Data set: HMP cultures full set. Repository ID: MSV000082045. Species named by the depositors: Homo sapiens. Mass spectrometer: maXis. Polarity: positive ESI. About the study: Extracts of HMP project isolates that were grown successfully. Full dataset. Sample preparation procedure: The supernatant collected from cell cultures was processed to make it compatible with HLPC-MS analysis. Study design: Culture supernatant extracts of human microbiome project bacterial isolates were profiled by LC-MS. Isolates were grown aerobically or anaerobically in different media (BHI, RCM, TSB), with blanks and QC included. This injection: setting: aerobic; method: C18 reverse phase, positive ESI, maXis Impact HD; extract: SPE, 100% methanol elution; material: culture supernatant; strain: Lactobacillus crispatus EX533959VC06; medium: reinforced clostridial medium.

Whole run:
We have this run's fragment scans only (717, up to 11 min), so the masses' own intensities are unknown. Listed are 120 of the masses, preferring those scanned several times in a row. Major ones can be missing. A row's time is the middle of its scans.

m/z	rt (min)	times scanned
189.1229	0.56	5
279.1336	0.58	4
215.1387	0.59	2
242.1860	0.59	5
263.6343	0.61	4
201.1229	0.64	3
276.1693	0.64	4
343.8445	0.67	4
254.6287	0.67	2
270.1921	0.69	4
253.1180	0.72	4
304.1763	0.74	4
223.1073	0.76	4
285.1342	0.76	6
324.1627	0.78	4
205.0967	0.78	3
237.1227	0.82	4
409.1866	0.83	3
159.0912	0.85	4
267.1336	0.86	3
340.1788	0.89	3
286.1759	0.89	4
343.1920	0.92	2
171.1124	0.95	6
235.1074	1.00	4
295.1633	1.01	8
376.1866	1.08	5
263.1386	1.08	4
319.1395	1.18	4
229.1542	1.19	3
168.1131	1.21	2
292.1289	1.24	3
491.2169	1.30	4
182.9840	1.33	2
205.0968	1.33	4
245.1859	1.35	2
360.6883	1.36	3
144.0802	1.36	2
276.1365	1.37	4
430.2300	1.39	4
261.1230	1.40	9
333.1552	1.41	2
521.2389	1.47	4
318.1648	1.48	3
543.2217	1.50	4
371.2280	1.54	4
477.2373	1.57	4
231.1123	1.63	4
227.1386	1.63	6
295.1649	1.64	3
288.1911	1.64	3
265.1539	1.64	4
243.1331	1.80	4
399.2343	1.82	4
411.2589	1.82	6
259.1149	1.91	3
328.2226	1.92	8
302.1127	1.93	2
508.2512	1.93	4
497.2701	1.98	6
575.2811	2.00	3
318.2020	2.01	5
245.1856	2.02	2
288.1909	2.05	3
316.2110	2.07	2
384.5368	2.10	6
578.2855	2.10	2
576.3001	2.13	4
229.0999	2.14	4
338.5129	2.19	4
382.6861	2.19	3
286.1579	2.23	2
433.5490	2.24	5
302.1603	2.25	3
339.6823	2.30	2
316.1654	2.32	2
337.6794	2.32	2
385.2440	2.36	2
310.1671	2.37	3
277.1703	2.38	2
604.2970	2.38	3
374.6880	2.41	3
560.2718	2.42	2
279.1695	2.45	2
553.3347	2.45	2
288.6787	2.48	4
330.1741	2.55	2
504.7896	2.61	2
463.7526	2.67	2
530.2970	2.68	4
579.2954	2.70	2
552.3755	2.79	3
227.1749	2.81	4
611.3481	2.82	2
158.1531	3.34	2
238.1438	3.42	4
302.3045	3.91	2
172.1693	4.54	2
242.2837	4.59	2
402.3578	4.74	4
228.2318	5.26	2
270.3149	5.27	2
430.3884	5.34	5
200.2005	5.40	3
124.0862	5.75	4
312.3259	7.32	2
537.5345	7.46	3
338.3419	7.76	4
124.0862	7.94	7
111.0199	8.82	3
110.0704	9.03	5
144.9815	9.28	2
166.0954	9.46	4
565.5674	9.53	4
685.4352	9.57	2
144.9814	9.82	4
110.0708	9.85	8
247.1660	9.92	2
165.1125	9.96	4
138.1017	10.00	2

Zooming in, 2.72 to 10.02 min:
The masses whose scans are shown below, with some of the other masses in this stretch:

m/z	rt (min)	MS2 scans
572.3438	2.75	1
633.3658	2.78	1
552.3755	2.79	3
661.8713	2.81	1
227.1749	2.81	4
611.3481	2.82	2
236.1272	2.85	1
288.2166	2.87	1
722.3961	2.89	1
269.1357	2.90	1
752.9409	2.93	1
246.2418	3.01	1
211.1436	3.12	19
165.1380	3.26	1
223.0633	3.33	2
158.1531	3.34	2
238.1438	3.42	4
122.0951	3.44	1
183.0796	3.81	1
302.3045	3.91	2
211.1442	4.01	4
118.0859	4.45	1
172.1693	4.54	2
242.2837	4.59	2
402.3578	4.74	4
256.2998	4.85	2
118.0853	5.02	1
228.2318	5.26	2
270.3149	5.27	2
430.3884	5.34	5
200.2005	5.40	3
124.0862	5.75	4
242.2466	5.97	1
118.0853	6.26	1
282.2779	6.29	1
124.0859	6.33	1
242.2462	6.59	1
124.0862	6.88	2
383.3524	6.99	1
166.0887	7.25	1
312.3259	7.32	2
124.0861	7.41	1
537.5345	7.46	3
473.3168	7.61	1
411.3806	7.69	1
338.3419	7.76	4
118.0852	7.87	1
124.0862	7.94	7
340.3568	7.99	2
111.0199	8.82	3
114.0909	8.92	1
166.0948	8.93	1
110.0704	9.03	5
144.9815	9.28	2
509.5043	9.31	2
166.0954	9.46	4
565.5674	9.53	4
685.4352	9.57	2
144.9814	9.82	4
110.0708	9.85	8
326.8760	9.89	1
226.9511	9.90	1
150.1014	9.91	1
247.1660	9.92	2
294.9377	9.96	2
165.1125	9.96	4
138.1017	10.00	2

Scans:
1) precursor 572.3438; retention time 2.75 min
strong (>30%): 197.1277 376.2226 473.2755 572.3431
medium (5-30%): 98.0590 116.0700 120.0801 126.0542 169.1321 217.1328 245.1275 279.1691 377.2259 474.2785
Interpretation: [M+H]+ of C30H45N5O6; a weak lead is CC(C)CC(NC(=O)C(Cc1ccccc1)NC(=O)C1CCCN1C(=O)C1CCCN1C(=O)C(N)C(C)C)C(=O)O or something close to it. Estimated probability 0.55. Likely class: Polypeptides.
Peaks: 98.0590 = C5H8NO+ | 116.0700 = C5H10NO2+ | 126.0542 = C6H8NO2+ | 169.1321 = C9H17N2O+ | 197.1277 = C10H17N2O2+ | 217.1328 = C13H17N2O+ | 245.1275 = C14H17N2O2+ | 279.1691 = C15H23N2O3+ | 376.2226 = C20H30N3O4+ | 473.2755 = C25H37N4O5+ | 572.3431 = C30H46N5O6+ (precursor)

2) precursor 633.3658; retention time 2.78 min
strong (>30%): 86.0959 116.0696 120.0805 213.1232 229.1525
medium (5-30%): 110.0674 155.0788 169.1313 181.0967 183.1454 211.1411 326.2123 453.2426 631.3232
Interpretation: Small ions: 116.0696 C5H10NO2+, 86.0959 C5H12N+.

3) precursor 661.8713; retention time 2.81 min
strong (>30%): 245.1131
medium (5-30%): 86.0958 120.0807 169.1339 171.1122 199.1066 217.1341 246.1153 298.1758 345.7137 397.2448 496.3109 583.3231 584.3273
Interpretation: Small ions: 169.1339 C9H17N2O+, 86.0958 C5H12N+.

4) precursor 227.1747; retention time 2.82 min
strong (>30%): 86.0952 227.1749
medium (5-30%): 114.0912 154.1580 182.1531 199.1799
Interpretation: [M+H]+ of C12H22N2O2; a weak lead is Cyclo(L-leucyl-leucyl), CC(C)CC1NC(=O)C(CC(C)C)NC1=O or something close to it. Estimated probability 0.51. Likely class: Carboxylic acids and derivatives.
Peaks: 86.0952 = C5H12N+ | 114.0912 = C6H12NO+ | 154.1580 = C10H20N+ | 182.1531 = C11H20NO+ | 199.1799 = C11H23N2O+ | 227.1749 = C12H23N2O2+ (precursor)

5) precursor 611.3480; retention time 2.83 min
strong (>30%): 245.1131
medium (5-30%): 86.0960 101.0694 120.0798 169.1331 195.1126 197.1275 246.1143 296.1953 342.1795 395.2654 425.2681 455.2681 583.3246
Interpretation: Small ions: 101.0694 C4H9N2O+, 86.0960 C5H12N+.

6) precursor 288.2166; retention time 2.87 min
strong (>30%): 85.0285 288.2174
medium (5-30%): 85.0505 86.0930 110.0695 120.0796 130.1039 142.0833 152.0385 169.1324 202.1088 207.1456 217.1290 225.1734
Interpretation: Ion formula probably C15H30NO4+.

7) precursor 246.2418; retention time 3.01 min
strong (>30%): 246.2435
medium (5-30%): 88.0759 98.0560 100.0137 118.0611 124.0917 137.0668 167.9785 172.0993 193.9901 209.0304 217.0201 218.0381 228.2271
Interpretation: Ion formula probably C14H32NO2+. This scan alone may not settle the call.

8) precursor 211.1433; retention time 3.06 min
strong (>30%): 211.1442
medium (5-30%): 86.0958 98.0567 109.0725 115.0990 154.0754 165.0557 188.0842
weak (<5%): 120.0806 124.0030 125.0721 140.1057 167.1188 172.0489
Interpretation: Ion formula probably C11H19N2O2+.

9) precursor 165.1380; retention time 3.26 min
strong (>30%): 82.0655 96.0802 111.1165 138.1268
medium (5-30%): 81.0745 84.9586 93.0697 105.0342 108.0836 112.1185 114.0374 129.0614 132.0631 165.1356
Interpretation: Likely formula C10H16N2 ([M+H]+, ion C10H17N2+). This scan alone may not settle the call. Estimated probability 0.82.
Peaks: 82.0655 = C5H8N+ | 93.0697 = C7H9+ | 96.0802 = C6H10N+ | 111.1165 = C8H15+ | 138.1268 = C9H16N+

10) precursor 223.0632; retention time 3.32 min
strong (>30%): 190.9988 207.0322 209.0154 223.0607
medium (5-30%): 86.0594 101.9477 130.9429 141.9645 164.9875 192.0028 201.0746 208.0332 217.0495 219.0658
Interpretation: Reads as siloxane background ion. This scan alone may not settle the call. Estimated probability 0.93.

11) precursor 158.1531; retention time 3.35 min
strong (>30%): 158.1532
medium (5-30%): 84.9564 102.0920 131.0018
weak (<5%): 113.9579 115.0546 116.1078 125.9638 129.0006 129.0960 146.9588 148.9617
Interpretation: Ion formula probably C9H20NO+.

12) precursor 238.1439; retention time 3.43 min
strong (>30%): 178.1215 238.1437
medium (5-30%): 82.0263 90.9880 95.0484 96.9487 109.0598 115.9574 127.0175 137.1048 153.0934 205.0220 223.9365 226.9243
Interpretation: Ion formula probably C13H20NO3+.

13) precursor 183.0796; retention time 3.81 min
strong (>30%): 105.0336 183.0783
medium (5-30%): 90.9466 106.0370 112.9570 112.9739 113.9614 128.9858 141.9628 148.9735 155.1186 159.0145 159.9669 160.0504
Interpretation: Precursor loses C6H6 to 105.0336.

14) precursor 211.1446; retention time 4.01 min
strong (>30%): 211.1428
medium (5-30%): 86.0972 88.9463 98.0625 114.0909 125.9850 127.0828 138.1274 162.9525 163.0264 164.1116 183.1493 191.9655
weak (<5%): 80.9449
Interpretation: Ion formula probably C11H19N2O2+.

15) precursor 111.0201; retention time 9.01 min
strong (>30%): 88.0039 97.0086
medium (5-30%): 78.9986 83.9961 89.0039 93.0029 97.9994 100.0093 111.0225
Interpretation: Ion formula probably C2H8O3P+. This scan alone may not settle the call. Much of the strong signal is not assigned to this ion.

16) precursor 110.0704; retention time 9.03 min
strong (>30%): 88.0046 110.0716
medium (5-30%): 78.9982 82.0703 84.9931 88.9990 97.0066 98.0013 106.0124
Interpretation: Composition C5H8N3+; not identified further. This scan alone may not settle the call.

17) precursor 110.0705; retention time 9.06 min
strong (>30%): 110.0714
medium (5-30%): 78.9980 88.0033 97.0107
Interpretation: Likely formula C5H7N3 ([M+H]+, ion C5H8N3+).

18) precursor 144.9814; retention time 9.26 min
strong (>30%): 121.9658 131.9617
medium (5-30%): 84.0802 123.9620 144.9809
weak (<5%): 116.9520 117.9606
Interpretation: Reads as inorganic or metal-containing ion. Estimated probability 0.80.

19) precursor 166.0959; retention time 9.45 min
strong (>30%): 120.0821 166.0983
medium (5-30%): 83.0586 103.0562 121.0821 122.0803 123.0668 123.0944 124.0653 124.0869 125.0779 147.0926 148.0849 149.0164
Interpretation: Precursor loses H2O to 148.0849. Small ions: 122.0803 C4H12NO3+.

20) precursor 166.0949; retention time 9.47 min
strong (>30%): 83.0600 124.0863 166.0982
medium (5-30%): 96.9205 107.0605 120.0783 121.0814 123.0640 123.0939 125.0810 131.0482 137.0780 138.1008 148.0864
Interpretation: Precursor loses CO to 138.1008. Small ions: 83.0600 C4H7N2+.

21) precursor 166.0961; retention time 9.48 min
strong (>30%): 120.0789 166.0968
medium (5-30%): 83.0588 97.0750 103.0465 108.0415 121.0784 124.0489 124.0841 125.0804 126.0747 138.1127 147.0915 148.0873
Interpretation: Ion formula probably C8H12N3O+. This scan alone may not settle the call.

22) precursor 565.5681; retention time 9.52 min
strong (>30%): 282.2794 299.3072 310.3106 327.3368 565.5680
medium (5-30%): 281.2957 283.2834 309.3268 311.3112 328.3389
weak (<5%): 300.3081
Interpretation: Likely N-[2-(hexadecanoylamino)ethyl]octadecanamide, CCCCCCCCCCCCCCCCCC(=O)NCCNC(=O)CCCCCCCCCCCCCCC or a close isomer (C36H72N2O2, [M+H]+). Estimated probability 0.73. Likely class: Fatty Acyls.
Peaks: 281.2957 = C18H37N2+ | 282.2794 = C18H36NO+ | 309.3268 = C20H41N2+ | 310.3106 = C20H40NO+ | 327.3368 = C20H43N2O+ | 565.5680 = C36H73N2O2+ (precursor)

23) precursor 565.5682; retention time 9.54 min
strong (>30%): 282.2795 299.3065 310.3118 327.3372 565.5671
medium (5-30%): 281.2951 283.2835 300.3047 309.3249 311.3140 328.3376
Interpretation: Likely N-[2-(hexadecanoylamino)ethyl]octadecanamide, CCCCCCCCCCCCCCCCCC(=O)NCCNC(=O)CCCCCCCCCCCCCCC or a close isomer (C36H72N2O2, [M+H]+). Estimated probability 0.73. Likely class: Fatty Acyls.
Peaks: 281.2951 = C18H37N2+ | 282.2795 = C18H36NO+ | 299.3065 = C18H39N2O+ | 309.3249 = C20H41N2+ | 310.3118 = C20H40NO+ | 327.3372 = C20H43N2O+ | 565.5671 = C36H73N2O2+ (precursor)

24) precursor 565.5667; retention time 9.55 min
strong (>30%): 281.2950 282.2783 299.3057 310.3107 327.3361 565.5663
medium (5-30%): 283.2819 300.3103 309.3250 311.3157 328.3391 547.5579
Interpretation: Likely N-[2-(hexadecanoylamino)ethyl]octadecanamide, CCCCCCCCCCCCCCCCCC(=O)NCCNC(=O)CCCCCCCCCCCCCCC or a close isomer (C36H72N2O2, [M+H]+). Estimated probability 0.73. Likely class: Fatty Acyls.
Peaks: 281.2950 = C18H37N2+ | 282.2783 = C18H36NO+ | 299.3057 = C18H39N2O+ | 309.3250 = C20H41N2+ | 310.3107 = C20H40NO+ | 327.3361 = C20H43N2O+ | 547.5579 = C36H71N2O+ | 565.5663 = C36H73N2O2+ (precursor)

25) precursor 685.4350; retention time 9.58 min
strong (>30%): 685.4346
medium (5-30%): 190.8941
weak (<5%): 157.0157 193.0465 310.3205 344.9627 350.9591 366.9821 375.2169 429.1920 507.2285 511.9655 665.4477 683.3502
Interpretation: Ion formula probably C42H63NaO4P+. This scan alone may not settle the call.

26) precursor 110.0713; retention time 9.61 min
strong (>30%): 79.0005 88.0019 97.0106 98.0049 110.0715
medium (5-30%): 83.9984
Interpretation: Likely formula C5H7N3 ([M+H]+, ion C5H8N3+).

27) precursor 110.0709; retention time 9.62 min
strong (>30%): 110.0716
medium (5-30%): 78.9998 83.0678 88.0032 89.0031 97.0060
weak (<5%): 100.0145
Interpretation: Composition C5H8N3+; not identified further. This scan alone may not settle the call.

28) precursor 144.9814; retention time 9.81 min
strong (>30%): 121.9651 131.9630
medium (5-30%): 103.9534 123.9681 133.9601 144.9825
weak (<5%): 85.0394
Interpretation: Reads as inorganic or metal-containing ion. Estimated probability 0.80.

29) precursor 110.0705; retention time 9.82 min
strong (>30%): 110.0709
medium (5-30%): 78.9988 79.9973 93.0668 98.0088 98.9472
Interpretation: Ion formula probably C5H8N3+. This scan alone may not settle the call.

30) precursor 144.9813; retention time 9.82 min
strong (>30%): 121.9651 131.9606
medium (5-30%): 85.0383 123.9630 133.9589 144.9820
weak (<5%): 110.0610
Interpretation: Reads as inorganic or metal-containing ion. Estimated probability 0.80.

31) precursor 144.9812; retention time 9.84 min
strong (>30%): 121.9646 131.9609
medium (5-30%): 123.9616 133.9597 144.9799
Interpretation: Reads as inorganic or metal-containing ion. Estimated probability 0.80.

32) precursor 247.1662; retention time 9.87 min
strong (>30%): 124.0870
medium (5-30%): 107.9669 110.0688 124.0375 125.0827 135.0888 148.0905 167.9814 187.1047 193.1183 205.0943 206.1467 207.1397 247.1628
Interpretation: Ion formula probably C11H23N2O4+. Estimated probability 0.60.
Peaks: 193.1183 = C7H17N2O4+ | 247.1628 = C11H23N2O4+ (precursor)

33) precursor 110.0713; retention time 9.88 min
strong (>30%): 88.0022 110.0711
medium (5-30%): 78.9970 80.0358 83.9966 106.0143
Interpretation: Ion formula probably C5H8N3+.

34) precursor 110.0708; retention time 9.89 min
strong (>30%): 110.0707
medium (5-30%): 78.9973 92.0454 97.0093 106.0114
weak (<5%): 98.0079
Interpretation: Likely formula C5H7N3 ([M+H]+, ion C5H8N3+).

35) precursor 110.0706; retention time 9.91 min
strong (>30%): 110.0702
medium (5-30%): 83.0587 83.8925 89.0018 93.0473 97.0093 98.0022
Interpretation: Ion formula probably C5H8N3+. This scan alone may not settle the call.

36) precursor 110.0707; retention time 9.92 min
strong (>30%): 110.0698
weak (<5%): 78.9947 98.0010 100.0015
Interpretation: Ion formula probably C5H8N3+.

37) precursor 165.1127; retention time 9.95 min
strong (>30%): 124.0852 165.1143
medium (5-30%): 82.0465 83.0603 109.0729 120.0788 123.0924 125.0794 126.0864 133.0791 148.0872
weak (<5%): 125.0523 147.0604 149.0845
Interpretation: Ion formula probably C8H13N4+. This scan alone may not settle the call.

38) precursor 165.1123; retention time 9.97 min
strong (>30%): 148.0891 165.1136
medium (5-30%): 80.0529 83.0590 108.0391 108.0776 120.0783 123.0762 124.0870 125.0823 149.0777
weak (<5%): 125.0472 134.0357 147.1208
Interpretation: Ion formula probably C8H13N4+. This scan alone may not settle the call.

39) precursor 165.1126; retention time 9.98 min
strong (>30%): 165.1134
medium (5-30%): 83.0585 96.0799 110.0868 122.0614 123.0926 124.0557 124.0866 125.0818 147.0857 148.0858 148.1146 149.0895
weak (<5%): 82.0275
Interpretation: Composition C8H13N4+; not identified further. This scan alone may not settle the call.

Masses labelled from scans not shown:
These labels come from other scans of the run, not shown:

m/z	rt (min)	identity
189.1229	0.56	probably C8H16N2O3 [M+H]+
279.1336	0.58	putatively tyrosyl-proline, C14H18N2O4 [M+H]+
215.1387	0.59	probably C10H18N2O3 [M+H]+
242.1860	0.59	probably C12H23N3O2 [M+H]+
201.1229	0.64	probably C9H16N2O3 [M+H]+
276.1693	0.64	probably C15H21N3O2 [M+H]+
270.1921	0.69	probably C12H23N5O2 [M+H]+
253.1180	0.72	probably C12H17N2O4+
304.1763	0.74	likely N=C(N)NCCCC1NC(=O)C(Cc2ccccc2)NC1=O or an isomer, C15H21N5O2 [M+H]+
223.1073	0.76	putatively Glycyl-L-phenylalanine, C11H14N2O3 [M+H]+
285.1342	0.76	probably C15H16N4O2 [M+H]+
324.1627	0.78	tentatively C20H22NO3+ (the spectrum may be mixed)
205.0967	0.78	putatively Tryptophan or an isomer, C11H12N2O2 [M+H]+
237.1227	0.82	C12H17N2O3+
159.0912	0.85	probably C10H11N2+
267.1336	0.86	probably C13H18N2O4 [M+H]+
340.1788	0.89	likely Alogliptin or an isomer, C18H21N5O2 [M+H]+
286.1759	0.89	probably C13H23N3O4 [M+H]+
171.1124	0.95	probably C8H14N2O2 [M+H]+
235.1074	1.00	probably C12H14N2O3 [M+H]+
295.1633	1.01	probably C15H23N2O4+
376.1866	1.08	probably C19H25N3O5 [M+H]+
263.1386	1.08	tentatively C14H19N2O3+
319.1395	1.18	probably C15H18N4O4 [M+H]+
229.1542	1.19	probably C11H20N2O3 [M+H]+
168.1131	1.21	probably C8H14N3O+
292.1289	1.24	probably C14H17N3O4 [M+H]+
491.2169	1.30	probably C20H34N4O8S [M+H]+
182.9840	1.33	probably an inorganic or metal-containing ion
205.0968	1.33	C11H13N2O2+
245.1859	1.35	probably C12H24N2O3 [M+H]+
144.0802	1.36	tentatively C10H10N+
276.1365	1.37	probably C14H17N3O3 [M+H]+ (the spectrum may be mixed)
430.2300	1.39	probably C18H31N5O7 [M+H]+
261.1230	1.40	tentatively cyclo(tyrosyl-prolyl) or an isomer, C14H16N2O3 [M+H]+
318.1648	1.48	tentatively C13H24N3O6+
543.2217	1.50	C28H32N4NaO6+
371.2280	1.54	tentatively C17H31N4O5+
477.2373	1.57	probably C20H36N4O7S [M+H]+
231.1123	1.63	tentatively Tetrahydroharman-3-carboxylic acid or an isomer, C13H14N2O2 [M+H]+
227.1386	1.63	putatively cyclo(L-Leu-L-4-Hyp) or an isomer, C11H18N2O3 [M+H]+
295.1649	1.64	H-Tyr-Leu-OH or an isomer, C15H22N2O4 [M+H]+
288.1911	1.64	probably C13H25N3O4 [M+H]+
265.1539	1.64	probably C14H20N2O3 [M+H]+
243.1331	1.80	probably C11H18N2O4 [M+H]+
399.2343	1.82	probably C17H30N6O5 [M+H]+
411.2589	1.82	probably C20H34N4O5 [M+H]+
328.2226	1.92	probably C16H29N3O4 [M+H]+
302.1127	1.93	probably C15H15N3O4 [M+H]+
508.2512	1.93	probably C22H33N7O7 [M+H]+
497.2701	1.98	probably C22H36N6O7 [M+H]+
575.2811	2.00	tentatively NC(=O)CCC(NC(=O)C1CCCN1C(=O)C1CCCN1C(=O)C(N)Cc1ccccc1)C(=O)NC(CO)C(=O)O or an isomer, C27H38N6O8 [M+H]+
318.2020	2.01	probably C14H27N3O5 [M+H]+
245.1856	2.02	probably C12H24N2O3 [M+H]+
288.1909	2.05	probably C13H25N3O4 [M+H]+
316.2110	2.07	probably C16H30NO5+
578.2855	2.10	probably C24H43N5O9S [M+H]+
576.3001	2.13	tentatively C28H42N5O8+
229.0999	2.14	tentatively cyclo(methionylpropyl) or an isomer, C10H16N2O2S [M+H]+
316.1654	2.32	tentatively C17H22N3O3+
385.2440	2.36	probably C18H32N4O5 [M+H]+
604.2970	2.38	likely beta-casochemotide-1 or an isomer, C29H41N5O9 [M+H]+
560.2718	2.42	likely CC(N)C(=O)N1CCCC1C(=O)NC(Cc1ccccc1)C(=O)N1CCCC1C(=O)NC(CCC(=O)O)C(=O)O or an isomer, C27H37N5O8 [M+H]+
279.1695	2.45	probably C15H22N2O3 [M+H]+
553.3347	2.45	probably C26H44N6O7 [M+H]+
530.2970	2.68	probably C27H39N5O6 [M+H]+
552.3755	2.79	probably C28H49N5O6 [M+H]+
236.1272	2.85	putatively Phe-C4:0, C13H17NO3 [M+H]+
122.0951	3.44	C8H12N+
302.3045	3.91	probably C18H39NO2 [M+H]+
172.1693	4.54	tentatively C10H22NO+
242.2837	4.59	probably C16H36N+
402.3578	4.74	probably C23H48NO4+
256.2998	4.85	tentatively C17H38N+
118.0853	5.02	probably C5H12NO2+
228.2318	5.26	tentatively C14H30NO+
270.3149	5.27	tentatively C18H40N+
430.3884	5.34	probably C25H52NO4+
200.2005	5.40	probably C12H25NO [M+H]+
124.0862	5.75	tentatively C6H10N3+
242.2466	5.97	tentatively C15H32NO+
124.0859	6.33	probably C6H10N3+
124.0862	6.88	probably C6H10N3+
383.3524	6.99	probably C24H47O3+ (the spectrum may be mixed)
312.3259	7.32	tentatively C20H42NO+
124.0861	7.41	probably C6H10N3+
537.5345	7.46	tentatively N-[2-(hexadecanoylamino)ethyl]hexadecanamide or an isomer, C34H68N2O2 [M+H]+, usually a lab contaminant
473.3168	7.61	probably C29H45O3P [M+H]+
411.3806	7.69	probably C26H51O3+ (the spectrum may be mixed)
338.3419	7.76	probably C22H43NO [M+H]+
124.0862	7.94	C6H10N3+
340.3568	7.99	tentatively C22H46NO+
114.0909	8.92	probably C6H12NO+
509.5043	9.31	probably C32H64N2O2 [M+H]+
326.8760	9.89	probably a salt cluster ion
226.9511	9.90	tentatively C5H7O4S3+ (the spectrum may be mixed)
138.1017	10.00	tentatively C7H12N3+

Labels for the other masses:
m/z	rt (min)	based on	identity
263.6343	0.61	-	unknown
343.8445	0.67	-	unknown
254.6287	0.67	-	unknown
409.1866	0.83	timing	probably [2M+H]+ of the molecule that gives 205.0967 (putatively Tryptophan or an isomer)
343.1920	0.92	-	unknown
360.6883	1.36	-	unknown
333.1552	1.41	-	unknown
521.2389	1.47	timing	probably [2M+H]+ of the molecule that gives 261.1230 (tentatively cyclo(tyrosyl-prolyl) or an isomer)
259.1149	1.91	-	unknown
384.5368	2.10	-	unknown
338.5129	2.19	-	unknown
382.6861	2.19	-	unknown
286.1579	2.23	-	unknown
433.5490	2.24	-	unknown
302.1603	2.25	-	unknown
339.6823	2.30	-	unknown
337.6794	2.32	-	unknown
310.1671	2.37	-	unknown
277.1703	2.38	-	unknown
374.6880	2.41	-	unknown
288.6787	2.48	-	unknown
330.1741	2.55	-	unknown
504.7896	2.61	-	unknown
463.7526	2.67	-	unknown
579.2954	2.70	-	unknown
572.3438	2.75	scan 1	tentatively CC(C)CC(NC(=O)C(Cc1ccccc1)NC(=O)C1CCCN1C(=O)C1CCCN1C(=O)C(N)C(C)C)C(=O)O or an isomer, C30H45N5O6 [M+H]+
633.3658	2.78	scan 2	unknown
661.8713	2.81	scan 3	unknown
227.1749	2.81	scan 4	tentatively Cyclo(L-leucyl-leucyl) or an isomer, C12H22N2O2 [M+H]+
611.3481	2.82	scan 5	unknown
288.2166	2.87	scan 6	tentatively C15H30NO4+
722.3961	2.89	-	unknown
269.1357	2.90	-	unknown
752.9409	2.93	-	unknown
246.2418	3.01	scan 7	tentatively C14H32NO2+
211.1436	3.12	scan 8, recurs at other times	tentatively C11H19N2O2+ (perhaps background, or a peak's tail)
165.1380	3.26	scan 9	probably C10H16N2 [M+H]+
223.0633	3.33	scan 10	probably a siloxane background ion
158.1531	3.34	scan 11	tentatively C9H20NO+
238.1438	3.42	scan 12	tentatively C13H20NO3+
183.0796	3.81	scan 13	unknown
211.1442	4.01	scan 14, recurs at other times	tentatively C11H19N2O2+ (perhaps background, or a peak's tail)
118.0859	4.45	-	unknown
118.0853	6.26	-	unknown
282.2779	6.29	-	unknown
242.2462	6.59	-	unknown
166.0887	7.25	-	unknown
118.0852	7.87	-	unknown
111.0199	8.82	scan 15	tentatively C2H8O3P+ (the spectrum may be mixed)
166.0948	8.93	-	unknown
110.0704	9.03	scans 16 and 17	probably C5H7N3 [M+H]+
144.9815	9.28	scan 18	probably an inorganic or metal-containing ion
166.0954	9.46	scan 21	tentatively C8H12N3O+
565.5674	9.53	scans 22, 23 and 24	likely N-[2-(hexadecanoylamino)ethyl]octadecanamide or an isomer, C36H72N2O2 [M+H]+, usually a lab contaminant
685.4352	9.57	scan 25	tentatively C42H63NaO4P+
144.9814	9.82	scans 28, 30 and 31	probably an inorganic or metal-containing ion
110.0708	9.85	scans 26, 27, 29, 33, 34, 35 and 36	probably C5H7N3 [M+H]+
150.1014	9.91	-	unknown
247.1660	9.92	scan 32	tentatively C11H23N2O4+
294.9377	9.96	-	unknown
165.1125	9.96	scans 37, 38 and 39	tentatively C8H13N4+

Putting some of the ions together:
- At 0.78 min, 2 masses probably come from one molecule, putatively Tryptophan or an isomer (C11H12N2O2): 205.0967 [M+H]+ and 409.1866 [2M+H]+.
- At 1.40 min, 2 masses probably come from one molecule, tentatively cyclo(tyrosyl-prolyl) or an isomer (C14H16N2O3): 261.1230 [M+H]+ and 521.2389 [2M+H]+.